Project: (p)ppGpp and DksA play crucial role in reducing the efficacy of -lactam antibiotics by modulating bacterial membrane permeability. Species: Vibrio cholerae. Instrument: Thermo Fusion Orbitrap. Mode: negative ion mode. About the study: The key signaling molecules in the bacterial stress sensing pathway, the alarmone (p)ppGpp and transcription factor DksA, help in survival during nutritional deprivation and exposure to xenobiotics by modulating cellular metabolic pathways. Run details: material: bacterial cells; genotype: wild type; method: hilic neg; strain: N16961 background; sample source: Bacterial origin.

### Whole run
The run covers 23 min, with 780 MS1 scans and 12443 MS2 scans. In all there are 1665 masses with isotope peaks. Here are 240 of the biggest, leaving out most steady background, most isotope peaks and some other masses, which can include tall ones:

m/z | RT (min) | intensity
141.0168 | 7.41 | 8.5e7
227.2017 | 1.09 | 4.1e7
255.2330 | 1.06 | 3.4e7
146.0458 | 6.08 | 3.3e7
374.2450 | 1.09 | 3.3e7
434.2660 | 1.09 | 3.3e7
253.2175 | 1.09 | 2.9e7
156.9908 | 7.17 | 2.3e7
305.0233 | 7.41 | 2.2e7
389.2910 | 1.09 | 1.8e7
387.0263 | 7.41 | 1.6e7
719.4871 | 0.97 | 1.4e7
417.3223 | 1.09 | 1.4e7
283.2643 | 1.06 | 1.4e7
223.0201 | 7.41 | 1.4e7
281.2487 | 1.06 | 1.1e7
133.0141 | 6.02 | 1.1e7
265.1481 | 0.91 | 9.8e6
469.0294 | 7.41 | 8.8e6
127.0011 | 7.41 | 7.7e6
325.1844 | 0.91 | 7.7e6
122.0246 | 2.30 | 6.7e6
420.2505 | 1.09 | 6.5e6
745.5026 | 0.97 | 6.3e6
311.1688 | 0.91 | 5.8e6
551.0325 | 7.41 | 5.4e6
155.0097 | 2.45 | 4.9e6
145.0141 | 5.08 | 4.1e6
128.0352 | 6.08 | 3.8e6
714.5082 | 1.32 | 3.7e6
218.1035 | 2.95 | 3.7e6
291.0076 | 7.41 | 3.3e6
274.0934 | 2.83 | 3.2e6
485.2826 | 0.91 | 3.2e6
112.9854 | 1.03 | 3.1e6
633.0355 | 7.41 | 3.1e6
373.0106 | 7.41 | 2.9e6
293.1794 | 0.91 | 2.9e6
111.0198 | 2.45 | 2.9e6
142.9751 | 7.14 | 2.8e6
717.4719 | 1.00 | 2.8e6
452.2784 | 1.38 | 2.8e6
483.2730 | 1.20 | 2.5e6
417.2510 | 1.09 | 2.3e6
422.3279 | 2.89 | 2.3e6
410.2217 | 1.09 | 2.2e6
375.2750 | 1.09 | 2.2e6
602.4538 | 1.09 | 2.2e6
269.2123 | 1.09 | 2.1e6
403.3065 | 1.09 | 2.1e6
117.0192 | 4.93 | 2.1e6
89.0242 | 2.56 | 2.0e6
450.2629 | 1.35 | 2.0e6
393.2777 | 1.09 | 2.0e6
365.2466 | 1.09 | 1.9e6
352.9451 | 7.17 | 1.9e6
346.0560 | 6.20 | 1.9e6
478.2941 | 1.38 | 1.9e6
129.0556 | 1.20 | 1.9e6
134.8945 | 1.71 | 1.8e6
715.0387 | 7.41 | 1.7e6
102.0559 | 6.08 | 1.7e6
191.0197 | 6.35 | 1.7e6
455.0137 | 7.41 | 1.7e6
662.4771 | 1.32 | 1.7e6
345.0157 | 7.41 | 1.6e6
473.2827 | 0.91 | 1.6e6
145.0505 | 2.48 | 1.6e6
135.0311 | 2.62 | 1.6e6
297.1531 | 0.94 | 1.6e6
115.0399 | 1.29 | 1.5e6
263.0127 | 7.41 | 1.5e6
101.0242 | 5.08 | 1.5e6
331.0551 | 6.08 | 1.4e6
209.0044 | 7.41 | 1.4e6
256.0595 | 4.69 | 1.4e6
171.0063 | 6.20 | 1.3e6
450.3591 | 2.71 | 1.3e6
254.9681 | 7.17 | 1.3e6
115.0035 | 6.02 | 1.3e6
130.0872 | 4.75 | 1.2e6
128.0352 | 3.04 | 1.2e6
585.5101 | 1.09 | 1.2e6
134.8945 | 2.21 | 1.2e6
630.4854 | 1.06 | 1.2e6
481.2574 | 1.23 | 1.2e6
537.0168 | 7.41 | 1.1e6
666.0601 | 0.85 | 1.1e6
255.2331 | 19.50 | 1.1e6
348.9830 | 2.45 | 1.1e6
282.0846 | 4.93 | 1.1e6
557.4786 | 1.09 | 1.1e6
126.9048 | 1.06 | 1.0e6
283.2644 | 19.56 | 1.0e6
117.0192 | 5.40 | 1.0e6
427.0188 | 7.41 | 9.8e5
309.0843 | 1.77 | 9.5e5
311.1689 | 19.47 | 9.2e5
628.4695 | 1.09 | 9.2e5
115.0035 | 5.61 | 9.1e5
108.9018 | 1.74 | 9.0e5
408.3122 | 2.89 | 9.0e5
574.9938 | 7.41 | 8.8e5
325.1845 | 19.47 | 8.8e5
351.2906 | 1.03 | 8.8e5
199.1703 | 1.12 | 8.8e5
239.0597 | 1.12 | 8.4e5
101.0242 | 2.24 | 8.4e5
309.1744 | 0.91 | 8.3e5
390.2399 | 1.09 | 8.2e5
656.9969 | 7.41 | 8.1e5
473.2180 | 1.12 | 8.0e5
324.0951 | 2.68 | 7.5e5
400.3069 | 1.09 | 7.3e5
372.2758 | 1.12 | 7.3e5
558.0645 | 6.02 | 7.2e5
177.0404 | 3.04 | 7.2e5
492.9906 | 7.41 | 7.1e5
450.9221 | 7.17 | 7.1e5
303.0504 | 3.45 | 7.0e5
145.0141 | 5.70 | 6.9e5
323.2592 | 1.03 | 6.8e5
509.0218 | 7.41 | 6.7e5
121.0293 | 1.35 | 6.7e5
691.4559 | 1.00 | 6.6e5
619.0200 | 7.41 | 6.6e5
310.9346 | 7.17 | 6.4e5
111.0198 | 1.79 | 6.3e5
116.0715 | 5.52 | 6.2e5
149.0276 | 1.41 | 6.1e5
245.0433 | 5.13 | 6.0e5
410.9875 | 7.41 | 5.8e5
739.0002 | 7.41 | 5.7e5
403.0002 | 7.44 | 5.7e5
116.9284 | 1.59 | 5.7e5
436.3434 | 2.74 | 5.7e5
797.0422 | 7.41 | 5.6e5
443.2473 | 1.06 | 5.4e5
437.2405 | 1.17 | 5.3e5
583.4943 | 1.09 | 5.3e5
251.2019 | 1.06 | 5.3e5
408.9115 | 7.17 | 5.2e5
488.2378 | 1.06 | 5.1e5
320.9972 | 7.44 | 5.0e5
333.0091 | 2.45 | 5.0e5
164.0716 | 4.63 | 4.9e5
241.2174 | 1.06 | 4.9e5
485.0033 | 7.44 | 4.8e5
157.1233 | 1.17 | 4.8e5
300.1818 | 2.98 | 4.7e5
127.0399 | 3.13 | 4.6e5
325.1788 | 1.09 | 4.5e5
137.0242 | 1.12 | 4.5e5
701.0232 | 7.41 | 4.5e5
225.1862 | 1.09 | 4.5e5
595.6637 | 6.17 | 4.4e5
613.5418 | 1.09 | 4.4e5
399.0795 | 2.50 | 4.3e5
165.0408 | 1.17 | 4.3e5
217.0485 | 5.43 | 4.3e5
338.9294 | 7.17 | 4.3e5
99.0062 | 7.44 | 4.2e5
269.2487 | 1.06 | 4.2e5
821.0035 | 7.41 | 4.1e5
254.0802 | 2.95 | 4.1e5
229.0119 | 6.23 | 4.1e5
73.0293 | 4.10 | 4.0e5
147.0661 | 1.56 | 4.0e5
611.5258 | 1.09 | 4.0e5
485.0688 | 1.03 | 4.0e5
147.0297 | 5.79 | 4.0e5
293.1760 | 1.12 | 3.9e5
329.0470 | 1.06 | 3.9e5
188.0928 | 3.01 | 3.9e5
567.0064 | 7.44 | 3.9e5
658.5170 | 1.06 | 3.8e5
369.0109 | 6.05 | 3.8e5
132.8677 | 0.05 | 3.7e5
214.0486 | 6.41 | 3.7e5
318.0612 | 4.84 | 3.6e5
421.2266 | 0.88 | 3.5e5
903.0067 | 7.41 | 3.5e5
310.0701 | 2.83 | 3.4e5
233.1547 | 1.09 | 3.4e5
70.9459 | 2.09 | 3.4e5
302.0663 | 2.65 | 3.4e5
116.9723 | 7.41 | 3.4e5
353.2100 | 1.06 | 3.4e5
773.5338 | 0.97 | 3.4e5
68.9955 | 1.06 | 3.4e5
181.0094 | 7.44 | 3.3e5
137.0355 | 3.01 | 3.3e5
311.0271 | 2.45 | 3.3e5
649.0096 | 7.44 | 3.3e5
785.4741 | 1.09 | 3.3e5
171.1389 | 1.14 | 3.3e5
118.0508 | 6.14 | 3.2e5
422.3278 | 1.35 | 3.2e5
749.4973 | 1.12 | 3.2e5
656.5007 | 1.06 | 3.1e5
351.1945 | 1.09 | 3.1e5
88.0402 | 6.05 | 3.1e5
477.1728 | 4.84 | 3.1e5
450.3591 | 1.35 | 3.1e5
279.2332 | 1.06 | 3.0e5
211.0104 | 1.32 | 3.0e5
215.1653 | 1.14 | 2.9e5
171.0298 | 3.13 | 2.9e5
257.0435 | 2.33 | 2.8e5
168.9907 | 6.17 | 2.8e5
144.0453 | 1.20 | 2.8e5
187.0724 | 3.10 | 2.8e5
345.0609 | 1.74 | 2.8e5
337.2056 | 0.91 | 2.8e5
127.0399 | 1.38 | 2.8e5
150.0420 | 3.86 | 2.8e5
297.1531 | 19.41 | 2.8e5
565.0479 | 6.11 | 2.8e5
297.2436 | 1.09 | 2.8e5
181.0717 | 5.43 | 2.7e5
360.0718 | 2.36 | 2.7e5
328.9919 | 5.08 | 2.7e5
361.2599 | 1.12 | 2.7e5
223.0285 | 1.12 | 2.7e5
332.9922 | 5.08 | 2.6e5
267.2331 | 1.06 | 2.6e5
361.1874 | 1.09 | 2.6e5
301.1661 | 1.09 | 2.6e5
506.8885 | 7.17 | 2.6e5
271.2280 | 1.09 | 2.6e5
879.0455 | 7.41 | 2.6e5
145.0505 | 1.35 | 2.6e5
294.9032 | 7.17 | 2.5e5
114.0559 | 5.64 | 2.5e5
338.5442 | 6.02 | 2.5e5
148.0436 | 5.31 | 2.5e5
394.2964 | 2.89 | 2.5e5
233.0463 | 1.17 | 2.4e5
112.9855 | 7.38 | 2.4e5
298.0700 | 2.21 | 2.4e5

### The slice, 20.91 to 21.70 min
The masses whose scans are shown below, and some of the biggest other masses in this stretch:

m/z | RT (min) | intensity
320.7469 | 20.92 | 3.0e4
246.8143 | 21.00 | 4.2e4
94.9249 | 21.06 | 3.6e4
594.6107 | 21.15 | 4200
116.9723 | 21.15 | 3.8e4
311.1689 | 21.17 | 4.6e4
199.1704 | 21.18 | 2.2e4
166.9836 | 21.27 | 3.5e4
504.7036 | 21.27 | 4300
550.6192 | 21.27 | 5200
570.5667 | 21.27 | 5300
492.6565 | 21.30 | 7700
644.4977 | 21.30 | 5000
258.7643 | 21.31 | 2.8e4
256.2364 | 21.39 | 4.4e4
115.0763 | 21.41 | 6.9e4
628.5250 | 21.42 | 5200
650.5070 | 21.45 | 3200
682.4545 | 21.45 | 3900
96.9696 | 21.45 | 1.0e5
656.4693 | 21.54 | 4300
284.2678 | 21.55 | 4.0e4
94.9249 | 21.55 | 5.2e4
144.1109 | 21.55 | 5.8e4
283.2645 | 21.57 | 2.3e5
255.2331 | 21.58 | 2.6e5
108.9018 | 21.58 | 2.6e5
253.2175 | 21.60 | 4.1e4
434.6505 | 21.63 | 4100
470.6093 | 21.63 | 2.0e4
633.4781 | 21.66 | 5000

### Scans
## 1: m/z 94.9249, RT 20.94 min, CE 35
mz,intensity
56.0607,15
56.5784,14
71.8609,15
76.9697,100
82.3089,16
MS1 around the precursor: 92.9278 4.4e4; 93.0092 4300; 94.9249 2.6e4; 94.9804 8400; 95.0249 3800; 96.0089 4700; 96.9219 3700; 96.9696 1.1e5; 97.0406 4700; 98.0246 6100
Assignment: Reads as inorganic or metal-containing ion. This scan alone may not settle the call. (p = 0.78)

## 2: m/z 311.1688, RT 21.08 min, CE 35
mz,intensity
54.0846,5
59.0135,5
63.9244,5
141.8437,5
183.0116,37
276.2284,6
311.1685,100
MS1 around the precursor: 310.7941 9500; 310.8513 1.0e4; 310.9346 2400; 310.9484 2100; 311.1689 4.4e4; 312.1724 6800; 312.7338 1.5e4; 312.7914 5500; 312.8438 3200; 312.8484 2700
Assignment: C17H27O3S-; most likely C17H28O3S as [M-H]-. No structure assigned. This scan alone may not settle the call. (p = 0.93).
Ranked candidates for C17H28O3S [M-H]-:
- 4-undecan-3-ylbenzenesulfonic acid, CCCCCCCCC(CC)c1ccc(S(=O)(=O)O)cc1: 12%
- 4-undecan-6-ylbenzenesulfonic acid, CCCCCC(CCCCC)c1ccc(S(=O)(=O)O)cc1: 10%
- C11-LAS, CCCCCCC(CCCC)c1ccc(S(=O)(=O)O)cc1: 6%
- 4-undecan-2-ylbenzenesulfonic acid, CCCCCCCCCC(C)c1ccc(S(=O)(=O)O)cc1: 6%
- not listed: 66%
Fragment ions:
- m/z 311.1685 precursor
- m/z 183.0116 C8H7O3S-
- m/z 59.0135 C2H3O2-

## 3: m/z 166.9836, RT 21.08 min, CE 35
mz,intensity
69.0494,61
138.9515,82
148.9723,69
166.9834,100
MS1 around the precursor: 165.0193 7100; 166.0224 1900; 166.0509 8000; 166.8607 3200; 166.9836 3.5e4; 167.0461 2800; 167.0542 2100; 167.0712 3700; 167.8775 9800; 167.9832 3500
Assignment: Reads as inorganic or metal-containing ion. This scan alone may not settle the call. (p = 0.78)

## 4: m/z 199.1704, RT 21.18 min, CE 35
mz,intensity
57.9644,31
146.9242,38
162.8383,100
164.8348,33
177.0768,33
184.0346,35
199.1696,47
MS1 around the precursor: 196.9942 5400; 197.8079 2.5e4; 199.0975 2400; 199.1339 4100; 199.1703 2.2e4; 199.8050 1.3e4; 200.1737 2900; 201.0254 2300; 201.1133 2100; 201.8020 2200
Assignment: Ion formula probably C12H23O2-. Some main peaks are unassigned, so the spectrum may be mixed.

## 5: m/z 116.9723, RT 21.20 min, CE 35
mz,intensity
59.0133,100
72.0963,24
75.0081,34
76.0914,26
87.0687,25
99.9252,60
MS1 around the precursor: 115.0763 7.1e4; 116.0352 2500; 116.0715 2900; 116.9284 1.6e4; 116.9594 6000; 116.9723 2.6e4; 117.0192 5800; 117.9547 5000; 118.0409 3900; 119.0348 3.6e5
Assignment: Unknown. The spectrum may be mixed.

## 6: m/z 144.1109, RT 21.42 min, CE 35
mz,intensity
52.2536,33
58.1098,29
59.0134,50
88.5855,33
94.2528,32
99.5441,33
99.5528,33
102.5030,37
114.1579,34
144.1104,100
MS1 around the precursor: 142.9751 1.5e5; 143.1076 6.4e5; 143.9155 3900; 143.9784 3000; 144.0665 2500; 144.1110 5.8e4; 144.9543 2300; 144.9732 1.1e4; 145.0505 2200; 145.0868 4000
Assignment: Ion formula probably C8H15O2-. The selected precursor is its M+1 isotope peak.

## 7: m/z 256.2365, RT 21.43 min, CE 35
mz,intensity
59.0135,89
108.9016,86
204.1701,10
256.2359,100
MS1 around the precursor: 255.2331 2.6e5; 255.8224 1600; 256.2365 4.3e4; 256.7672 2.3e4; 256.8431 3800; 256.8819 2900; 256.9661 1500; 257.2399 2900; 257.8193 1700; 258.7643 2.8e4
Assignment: Ion formula C16H31O2-; adduct and structure open. The selected precursor is its M+1 isotope peak.

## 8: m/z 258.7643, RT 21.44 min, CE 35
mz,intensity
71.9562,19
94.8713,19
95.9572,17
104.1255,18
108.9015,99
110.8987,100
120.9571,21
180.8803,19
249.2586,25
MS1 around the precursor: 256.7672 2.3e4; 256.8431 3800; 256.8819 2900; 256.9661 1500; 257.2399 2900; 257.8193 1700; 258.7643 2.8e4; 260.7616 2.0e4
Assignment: Reads as inorganic or metal-containing ion. (p = 0.65)

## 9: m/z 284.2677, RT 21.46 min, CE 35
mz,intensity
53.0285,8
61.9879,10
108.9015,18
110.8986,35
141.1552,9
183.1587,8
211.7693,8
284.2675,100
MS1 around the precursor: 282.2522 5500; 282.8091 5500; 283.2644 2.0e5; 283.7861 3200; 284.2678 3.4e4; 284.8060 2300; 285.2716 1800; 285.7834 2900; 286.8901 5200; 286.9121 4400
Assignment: Ion formula probably C18H35O2-. The selected precursor is its M+1 isotope peak.

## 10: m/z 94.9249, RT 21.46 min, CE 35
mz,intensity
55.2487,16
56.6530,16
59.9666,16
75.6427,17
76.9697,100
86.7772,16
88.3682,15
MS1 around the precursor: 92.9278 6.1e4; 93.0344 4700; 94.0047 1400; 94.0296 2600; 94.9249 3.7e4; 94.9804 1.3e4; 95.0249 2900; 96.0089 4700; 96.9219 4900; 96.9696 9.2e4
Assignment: Reads as inorganic or metal-containing ion. This scan alone may not settle the call. (p = 0.78)

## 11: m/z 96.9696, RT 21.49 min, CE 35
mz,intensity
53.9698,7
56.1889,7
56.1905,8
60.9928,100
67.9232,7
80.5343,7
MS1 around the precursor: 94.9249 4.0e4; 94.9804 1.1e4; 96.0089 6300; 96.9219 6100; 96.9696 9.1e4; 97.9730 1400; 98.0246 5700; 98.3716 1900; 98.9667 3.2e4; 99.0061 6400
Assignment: Ion formula probably CH2ClO3-. This scan alone may not settle the call. (p = 0.88).
Ranked candidates:
- Carbonic acid, O=C(O)O as [M+Cl]-: 20%
- chloromethanetriol, OC(O)(O)Cl as [M-H]-: 8%
- not listed: 72%
Fragment ions:
- m/z 60.9928 CHO3- loss of HCl

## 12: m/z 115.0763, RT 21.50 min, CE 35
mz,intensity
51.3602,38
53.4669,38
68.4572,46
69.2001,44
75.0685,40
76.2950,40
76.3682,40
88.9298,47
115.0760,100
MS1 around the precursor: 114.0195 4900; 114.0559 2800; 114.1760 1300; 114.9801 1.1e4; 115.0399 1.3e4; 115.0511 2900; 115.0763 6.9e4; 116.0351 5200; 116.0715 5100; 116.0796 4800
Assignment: Ion formula probably C6H11O2-. This scan alone may not settle the call. Some main peaks are unassigned, so the spectrum may be mixed.

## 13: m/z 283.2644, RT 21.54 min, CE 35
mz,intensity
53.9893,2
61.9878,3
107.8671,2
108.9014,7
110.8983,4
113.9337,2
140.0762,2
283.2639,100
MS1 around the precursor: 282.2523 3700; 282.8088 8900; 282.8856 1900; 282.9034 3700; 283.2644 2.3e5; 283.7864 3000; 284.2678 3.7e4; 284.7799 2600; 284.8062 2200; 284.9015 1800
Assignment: Ion formula probably C18H35O2-.

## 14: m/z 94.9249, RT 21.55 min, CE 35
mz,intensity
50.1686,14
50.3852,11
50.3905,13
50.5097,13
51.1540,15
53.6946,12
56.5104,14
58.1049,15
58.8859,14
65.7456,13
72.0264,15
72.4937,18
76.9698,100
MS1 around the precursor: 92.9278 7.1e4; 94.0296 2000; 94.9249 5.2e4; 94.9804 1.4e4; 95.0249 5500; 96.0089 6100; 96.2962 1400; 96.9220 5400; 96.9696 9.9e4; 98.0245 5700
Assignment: Reads as inorganic or metal-containing ion. This scan alone may not settle the call. (p = 0.78)

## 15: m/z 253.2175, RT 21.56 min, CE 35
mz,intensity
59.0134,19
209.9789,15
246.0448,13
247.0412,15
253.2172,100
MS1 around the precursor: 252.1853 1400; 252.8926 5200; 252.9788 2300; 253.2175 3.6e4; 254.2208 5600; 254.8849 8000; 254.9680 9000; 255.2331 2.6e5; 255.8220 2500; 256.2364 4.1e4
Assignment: Ion formula probably C16H29O2-.

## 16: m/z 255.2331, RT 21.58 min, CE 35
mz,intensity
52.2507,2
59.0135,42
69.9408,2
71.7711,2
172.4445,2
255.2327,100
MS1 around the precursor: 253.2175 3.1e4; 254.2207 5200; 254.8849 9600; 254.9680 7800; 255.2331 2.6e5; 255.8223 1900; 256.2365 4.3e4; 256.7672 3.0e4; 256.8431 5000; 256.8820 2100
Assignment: C16H31O2-; most likely C16H32O2 as [M-H]-. No structure assigned. This scan alone may not settle the call. (p = 0.74).
Ranked candidates for C16H32O2 [M-H]-:
- Palmitic acid, CCCCCCCCCCCCCCCC(=O)O: 32%
- Tetradecyl acetate, CCCCCCCCCCCCCCOC(C)=O: 10%
- not listed: 58%
Fragment ions:
- m/z 255.2327 precursor
- m/z 59.0135 C2H3O2-

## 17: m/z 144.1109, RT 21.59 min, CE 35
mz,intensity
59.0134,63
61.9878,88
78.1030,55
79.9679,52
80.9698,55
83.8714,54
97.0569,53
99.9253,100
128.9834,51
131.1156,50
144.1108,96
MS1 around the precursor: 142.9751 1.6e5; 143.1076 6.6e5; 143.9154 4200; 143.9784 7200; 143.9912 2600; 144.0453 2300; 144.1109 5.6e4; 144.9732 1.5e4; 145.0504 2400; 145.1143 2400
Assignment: Ion formula probably C8H15O2-. The selected precursor is its M+1 isotope peak.

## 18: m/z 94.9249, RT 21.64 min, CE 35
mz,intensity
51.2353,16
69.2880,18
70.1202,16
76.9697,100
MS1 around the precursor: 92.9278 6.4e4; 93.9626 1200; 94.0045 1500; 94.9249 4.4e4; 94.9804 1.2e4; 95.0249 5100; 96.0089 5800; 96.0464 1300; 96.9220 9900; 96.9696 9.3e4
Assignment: Reads as inorganic or metal-containing ion. This scan alone may not settle the call. (p = 0.78)

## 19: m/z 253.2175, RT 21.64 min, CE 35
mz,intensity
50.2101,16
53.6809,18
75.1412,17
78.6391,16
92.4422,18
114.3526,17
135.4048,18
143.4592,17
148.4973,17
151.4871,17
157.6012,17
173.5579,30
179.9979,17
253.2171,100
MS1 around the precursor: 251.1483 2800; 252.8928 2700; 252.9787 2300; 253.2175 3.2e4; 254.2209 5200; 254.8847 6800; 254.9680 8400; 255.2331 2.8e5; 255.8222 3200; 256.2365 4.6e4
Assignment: Ion formula probably C16H29O2-. This scan alone may not settle the call. Some main peaks are unassigned, so the spectrum may be mixed.

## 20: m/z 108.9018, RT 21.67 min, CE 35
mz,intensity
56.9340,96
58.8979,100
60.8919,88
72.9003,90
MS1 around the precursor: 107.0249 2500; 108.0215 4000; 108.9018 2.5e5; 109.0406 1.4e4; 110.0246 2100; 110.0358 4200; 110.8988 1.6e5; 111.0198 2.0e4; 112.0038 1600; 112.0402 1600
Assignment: Reads as inorganic or metal-containing ion. (p = 0.65)

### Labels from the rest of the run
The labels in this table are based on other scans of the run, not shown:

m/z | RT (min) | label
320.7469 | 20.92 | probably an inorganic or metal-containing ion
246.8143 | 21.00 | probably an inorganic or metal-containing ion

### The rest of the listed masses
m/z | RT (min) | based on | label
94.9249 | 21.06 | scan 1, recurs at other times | probably an inorganic or metal-containing ion (perhaps background, or a peak's tail)
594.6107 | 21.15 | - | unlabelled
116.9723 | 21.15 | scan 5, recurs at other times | unlabelled (perhaps background, or a peak's tail)
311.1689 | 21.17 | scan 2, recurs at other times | probably C17H28O3S [M-H]- (perhaps background, or a peak's tail)
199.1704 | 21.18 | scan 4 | tentatively C12H23O2- (the spectrum may be mixed)
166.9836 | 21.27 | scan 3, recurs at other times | probably an inorganic or metal-containing ion (perhaps background, or a peak's tail)
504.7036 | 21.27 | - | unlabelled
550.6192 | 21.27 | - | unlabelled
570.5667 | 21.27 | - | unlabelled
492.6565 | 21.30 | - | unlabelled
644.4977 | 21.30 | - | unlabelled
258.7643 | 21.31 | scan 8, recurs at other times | probably an inorganic or metal-containing ion (perhaps background, or a peak's tail)
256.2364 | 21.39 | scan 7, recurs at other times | perhaps an isotope peak of C16H31O2- (perhaps background, or a peak's tail)
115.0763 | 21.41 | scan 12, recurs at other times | tentatively C6H11O2- (the spectrum may be mixed) (perhaps background, or a peak's tail)
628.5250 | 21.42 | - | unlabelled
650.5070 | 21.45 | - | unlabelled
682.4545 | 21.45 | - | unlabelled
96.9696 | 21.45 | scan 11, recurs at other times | tentatively CH2ClO3- (perhaps background, or a peak's tail)
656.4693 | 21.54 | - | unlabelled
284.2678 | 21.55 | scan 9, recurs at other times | perhaps an isotope peak of C18H35O2- (perhaps background, or a peak's tail)
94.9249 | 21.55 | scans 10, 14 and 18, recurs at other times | probably an inorganic or metal-containing ion (perhaps background, or a peak's tail)
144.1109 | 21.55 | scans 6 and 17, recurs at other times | perhaps an isotope peak of C8H15O2- (perhaps background, or a peak's tail)
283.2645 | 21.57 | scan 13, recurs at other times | tentatively C18H35O2- (perhaps background, or a peak's tail)
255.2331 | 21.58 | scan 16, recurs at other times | probably C16H32O2 [M-H]- (perhaps background, or a peak's tail)
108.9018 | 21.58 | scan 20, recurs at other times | probably an inorganic or metal-containing ion (perhaps background, or a peak's tail)
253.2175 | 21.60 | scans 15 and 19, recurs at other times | tentatively C16H29O2- (perhaps background, or a peak's tail)
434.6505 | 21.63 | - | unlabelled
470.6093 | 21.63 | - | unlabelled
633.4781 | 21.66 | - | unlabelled